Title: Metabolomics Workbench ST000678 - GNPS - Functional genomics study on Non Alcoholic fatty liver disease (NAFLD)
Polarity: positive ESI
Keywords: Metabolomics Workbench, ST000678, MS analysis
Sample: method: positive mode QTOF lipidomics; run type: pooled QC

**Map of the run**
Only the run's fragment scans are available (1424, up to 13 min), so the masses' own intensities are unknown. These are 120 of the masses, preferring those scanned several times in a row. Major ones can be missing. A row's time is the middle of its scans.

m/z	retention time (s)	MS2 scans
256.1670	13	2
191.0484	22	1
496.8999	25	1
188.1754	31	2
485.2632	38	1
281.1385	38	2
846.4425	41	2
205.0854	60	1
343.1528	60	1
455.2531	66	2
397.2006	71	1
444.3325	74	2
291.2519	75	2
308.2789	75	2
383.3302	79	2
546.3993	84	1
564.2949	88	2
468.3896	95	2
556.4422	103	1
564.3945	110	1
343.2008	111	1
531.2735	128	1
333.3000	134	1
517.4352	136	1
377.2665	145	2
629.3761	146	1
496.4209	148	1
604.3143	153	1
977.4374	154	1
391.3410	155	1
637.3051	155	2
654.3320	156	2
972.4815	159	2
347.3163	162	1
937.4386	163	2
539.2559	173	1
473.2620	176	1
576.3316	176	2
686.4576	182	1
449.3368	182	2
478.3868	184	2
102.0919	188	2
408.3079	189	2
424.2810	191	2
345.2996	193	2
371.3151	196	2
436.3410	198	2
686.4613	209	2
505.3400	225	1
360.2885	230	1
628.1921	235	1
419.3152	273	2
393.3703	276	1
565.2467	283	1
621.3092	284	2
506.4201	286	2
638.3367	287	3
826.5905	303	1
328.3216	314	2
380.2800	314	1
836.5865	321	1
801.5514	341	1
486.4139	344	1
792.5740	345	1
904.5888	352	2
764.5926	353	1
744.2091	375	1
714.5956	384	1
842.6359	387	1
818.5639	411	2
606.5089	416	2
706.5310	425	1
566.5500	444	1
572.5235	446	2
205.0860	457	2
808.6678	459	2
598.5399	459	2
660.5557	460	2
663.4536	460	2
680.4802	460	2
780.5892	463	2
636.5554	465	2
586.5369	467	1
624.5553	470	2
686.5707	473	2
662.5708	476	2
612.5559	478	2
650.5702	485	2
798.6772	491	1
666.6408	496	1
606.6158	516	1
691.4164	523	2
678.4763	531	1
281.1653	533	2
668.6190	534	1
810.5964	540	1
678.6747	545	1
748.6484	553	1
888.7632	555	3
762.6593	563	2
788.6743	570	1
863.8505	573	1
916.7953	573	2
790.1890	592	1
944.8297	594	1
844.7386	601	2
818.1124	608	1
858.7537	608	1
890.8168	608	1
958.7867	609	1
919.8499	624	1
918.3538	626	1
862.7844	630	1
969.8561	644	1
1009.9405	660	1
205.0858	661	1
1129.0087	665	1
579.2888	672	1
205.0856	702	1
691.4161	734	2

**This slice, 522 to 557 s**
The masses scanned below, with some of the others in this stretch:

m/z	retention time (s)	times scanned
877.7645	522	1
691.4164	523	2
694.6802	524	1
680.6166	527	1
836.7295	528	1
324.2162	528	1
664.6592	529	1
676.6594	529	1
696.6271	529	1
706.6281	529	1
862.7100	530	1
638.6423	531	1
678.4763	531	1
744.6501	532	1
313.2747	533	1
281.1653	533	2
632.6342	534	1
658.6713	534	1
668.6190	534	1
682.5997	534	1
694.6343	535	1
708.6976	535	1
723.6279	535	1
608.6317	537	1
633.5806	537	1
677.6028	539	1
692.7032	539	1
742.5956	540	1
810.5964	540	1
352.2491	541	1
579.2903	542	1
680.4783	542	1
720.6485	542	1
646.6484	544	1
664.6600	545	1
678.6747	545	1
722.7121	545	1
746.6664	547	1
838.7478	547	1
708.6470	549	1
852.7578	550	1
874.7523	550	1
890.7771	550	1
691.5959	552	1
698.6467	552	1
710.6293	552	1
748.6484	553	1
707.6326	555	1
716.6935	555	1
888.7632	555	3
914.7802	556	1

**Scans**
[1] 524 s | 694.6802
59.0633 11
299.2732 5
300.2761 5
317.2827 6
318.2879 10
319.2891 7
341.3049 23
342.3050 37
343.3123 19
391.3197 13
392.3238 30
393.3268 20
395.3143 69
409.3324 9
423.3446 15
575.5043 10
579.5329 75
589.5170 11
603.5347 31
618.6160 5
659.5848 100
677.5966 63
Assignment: Reads as inorganic or metal-containing ion. A better scan would help confirm this.

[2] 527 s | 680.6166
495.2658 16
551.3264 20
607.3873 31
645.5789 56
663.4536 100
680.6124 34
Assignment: Ion formula probably C42H82NO5+. Some main peaks are unassigned, so the spectrum may be mixed.

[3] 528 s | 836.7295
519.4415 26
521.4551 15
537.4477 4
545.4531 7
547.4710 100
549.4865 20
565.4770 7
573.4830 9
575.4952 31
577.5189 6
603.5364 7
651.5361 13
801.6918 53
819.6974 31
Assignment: Ion formula probably C51H98NO7+.
Fragment ions:
- 519.4415 = C33H59O4+
- 521.4551 = C33H61O4+
- 537.4477 = C33H61O5+
- 547.4710 = C35H63O4+
- 549.4865 = C35H65O4+
- 577.5189 = C37H69O4+
- 603.5364 = C39H71O4+
- 801.6918 = C51H93O6+ (loss of H2O + NH3)

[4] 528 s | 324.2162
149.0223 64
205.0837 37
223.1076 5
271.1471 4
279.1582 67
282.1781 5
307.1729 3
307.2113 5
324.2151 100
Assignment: Ion formula probably C18H30NO4+. This spectrum alone may not be enough to confirm it.
Structure candidates for C18H26O4 [M+NH4]+, most likely first:
- Dipentyl phthalate, CCCCCOC(=O)c1ccccc1C(=O)OCCCCC, p=24%
- something else, p=76%
Fragment ions:
- 149.0223 = C8H5O3+
- 279.1582 = C16H23O4+ (loss of C2H7N)
- 324.2151 = C18H30NO4+ (precursor)

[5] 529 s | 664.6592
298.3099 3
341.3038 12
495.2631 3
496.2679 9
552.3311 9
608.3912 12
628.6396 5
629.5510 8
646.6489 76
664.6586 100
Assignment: Tentatively the lipid Cer 43:1;O2 (C43H85NO3, [M+H]+).
Fragment ions:
- 298.3099 = C19H40NO+
- 341.3038 = C21H41O3+
- 628.6396 = C43H82NO+ (loss of 2 H2O)
- 646.6489 = C43H84NO2+ (loss of H2O)
- 664.6586 = C43H86NO3+ (precursor)

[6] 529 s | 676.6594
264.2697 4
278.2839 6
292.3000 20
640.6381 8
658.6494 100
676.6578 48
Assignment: Tentatively the lipid Cer 44:2;O2 (C44H85NO3, [M+H]+).
Fragment ions:
- 278.2839 = C19H36N+
- 292.3000 = C20H38N+
- 640.6381 = C44H82NO+ (loss of 2 H2O)
- 658.6494 = C44H84NO2+ (loss of H2O)
- 676.6578 = C44H86NO3+ (precursor)

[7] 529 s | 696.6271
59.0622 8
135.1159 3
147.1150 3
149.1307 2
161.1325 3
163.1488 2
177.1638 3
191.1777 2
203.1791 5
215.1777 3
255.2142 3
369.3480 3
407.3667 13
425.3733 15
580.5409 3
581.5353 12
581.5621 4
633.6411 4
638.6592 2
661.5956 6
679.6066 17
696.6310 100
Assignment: The ion is C46H82NO3+. A better scan would help confirm this.

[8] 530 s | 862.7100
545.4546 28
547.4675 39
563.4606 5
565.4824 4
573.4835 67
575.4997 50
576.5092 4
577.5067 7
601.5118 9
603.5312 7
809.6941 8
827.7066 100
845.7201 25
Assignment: The ion is C50H97NNaO8+. This ion alone may not settle the call.
Fragment ions:
- 545.4546 = C33H62NaO4+
- 547.4675 = C33H64NaO4+
- 573.4835 = C35H66NaO4+

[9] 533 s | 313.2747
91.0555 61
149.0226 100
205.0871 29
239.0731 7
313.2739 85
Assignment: Ion formula probably C19H37O3+. A better scan would help confirm this.

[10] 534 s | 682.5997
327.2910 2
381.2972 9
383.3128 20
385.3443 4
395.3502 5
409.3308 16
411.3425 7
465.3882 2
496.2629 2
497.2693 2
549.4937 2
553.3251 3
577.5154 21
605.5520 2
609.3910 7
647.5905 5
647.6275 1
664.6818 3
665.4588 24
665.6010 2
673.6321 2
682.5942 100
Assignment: The ion is C41H80NO6+.

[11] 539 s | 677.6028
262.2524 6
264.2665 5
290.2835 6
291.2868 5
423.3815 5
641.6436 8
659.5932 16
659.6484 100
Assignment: Ion formula probably C43H81O5+. Some main peaks are unassigned, so the spectrum may be mixed.

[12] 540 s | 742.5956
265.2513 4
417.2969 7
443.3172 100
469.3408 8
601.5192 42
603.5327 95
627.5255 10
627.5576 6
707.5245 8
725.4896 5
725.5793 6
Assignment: Ion C46H80NO6+, likely [M+NH4]+ of C46H76O6; structure open.
Structure candidates for C46H76O6 [M+NH4]+, most likely first:
- 1,3-bis[[(Z)-octadec-9-enoyl]oxy]propan-2-yl benzoate, CCCCCCCCC=CCCCCCCCC(=O)OCC(COC(=O)CCCCCCCC=CCCCCCCCC)OC(=O)c1ccccc1, p=14%
- CCCCCCCCC=CCCCCCCCC(=O)OCC(COC(=O)c1ccccc1)OC(=O)CCCCCCCC=CCCCCCCCC (in silico), p=13%
- CCCCCCCCC=CCCCCCCCC(=O)OCC(COc1ccc(C=O)cc1)OC(=O)CCCCCCCC=CCCCCCCCC, p=5%
- something else, p=68%
Fragment ions:
- 265.2513 = C18H33O+
- 443.3172 = C28H43O4+
- 601.5192 = C39H69O4+
- 603.5327 = C39H71O4+

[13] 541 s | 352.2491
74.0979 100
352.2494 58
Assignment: The ion is C20H34NO4+. A better scan would help confirm this.

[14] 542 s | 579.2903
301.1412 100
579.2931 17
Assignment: Ion formula probably C32H44NaO8+. A better scan would help confirm this.
Fragment ions:
- 301.1412 = C16H22NaO4+
- 579.2931 = C32H44NaO8+ (precursor)

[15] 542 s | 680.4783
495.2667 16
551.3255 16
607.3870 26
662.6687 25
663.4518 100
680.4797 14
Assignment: [M+NH4]+ of C42H63O4P; probably Tris(2,4-di-tert-butylphenyl)phosphate, CC(C)(C)c1ccc(OP(=O)(Oc2ccc(C(C)(C)C)cc2C(C)(C)C)Oc2ccc(C(C)(C)C)cc2C(C)(C)C)c(C(C)(C)C)c1 or a near isomer. Class: Organic phosphoric acids and derivatives.
Structure candidates for C42H63O4P [M+NH4]+, most likely first:
- Tris(2,4-di-tert-butylphenyl)phosphate, CC(C)(C)c1ccc(OP(=O)(Oc2ccc(C(C)(C)C)cc2C(C)(C)C)Oc2ccc(C(C)(C)C)cc2C(C)(C)C)c(C(C)(C)C)c1, p=36%
- tris(3,5-ditert-butylphenyl) phosphate, CC(C)(C)c1cc(OP(=O)(Oc2cc(C(C)(C)C)cc(C(C)(C)C)c2)Oc2cc(C(C)(C)C)cc(C(C)(C)C)c2)cc(C(C)(C)C)c1, p=4%
- something else, p=60%
Fragment ions:
- 495.2667 = C30H40O4P+
- 551.3255 = C34H48O4P+
- 607.3870 = C38H56O4P+ (loss of C4H11N)
- 663.4518 = C42H64O4P+ (loss of NH3)
- 680.4797 = C42H67NO4P+ (precursor)

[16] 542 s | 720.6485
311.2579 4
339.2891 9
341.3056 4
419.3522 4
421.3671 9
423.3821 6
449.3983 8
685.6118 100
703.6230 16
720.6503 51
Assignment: Ion formula probably C45H86NO5+.
Fragment ions:
- 311.2579 = C19H35O3+
- 339.2891 = C21H39O3+
- 341.3056 = C21H41O3+
- 419.3522 = C27H47O3+
- 421.3671 = C27H49O3+
- 423.3821 = C27H51O3+
- 449.3983 = C29H53O3+
- 685.6118 = C45H81O4+ (loss of H2O + NH3)
- 703.6230 = C45H83O5+ (loss of NH3)
- 720.6503 = C45H86NO5+ (precursor)

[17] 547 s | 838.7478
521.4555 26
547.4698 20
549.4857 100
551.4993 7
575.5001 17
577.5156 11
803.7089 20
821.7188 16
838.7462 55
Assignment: Ion C51H100NO7+, likely [M+NH4]+ of C51H96O7; structure open. Class: Glycerolipids.
Fragment ions:
- 521.4555 = C33H61O4+
- 549.4857 = C35H65O4+
- 577.5156 = C37H69O4+
- 803.7089 = C51H95O6+ (loss of H2O + NH3)
- 821.7188 = C51H97O7+ (loss of NH3)
- 838.7462 = C51H100NO7+ (precursor)

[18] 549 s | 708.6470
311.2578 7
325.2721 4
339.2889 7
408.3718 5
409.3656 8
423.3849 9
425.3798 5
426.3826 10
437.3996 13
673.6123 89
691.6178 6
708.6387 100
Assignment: Tentative formulas, best first: C44H86NO5+ 0.87. If C44H86NO5+: peaks explained: 673.6123 C44H81O4+, 437.3996 C28H53O3+, 423.3849 C27H51O3+, 409.3656 C26H49O3+, 339.2889 C21H39O3+, 325.2721 C20H37O3+, 311.2578 C19H35O3+. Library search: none.

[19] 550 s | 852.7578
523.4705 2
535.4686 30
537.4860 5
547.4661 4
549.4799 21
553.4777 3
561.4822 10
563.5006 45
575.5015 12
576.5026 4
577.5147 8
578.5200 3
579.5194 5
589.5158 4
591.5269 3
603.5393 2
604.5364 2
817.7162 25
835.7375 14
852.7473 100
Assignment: Ion formula probably C52H102NO7+.
Fragment ions:
- 523.4705 = C33H63O4+
- 535.4686 = C34H63O4+
- 537.4860 = C34H65O4+
- 563.5006 = C36H67O4+
- 835.7375 = C52H99O7+ (loss of NH3)

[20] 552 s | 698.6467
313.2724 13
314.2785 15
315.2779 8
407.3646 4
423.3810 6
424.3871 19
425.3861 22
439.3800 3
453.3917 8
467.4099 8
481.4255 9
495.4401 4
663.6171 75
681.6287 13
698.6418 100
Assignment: Ion formula probably C46H84NO3+. A better scan would help confirm this.

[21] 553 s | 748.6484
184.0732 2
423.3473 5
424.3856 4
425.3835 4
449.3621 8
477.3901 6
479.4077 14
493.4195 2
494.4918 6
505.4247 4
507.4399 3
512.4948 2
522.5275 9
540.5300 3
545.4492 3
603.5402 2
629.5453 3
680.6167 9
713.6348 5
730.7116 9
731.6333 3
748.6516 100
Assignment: Precursor ion composition C46H86NO6+; no structure assigned.
Fragment ions:
- 423.3473 = C26H47O4+
- 449.3621 = C28H49O4+
- 479.4077 = C30H55O4+
- 494.4918 = C32H64NO2+
- 505.4247 = C32H57O4+
- 507.4399 = C32H59O4+
- 512.4948 = C36H64O+•
- 680.6167 = C42H82NO5+ (loss of C4H4O)
- 748.6516 = C46H86NO6+ (precursor)

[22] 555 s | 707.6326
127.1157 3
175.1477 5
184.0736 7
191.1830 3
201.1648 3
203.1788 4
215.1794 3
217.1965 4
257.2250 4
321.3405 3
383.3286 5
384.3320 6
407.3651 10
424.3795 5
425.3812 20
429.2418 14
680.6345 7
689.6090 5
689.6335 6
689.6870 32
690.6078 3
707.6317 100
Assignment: Ion formula probably C48H83O3+. A better scan would help confirm this.

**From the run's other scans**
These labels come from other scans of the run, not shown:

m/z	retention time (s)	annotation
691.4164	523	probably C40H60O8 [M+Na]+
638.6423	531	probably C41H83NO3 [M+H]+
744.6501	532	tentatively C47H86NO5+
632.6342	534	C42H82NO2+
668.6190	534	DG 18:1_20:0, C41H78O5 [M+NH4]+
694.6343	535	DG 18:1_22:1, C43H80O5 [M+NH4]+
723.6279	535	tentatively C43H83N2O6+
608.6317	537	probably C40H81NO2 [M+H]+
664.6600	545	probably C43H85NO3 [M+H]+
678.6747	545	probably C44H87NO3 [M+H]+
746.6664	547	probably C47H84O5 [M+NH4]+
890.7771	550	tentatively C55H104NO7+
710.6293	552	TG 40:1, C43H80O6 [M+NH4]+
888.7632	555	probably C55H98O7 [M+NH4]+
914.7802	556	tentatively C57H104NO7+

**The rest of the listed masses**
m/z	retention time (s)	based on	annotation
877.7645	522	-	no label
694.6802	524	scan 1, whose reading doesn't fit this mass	no label
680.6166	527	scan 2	tentatively C42H82NO5+ (the spectrum may be mixed)
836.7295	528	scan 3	tentatively C51H98NO7+
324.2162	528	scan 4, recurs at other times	tentatively C18H30NO4+ (perhaps background, or a peak's tail)
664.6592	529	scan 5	tentatively Cer 43:1;O2, C43H85NO3 [M+H]+
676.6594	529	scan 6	tentatively Cer 44:2;O2, C44H85NO3 [M+H]+
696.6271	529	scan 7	probably C46H82NO3+
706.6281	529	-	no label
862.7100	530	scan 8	probably C50H97NNaO8+
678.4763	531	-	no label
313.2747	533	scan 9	tentatively C19H37O3+
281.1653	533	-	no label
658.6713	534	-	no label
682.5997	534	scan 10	probably C41H80NO6+
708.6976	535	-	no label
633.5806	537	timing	probably [M+H-H2O]+ of the molecule that gives 668.6190 (DG 18:1_20:0)
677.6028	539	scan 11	tentatively C43H81O5+ (the spectrum may be mixed)
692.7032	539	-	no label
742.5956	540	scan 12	probably C46H76O6 [M+NH4]+
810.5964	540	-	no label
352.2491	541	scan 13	probably C20H34NO4+
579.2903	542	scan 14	tentatively C32H44NaO8+
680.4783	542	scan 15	likely Tris(2,4-di-tert-butylphenyl)phosphate or an isomer, C42H63O4P [M+NH4]+, usually a lab contaminant
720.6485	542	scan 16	tentatively C45H86NO5+
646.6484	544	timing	probably [M+H-H2O]+ of the molecule that gives 664.6600 (C43H85NO3)
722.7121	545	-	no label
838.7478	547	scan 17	probably C51H96O7 [M+NH4]+
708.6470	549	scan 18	no label
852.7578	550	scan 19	tentatively C52H102NO7+
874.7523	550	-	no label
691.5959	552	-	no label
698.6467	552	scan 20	tentatively C46H84NO3+
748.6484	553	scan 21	C46H86NO6+
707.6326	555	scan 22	tentatively C48H83O3+
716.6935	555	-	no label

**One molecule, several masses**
- At 534 s, 2 masses probably come from one molecule, DG 18:1_20:0 (C41H78O5): 668.6190 [M+NH4]+ and 633.5806 [M+H-H2O]+.
- At 545 s, 2 masses probably come from one molecule, C43H85NO3: 664.6600 [M+H]+ and 646.6484 [M+H-H2O]+.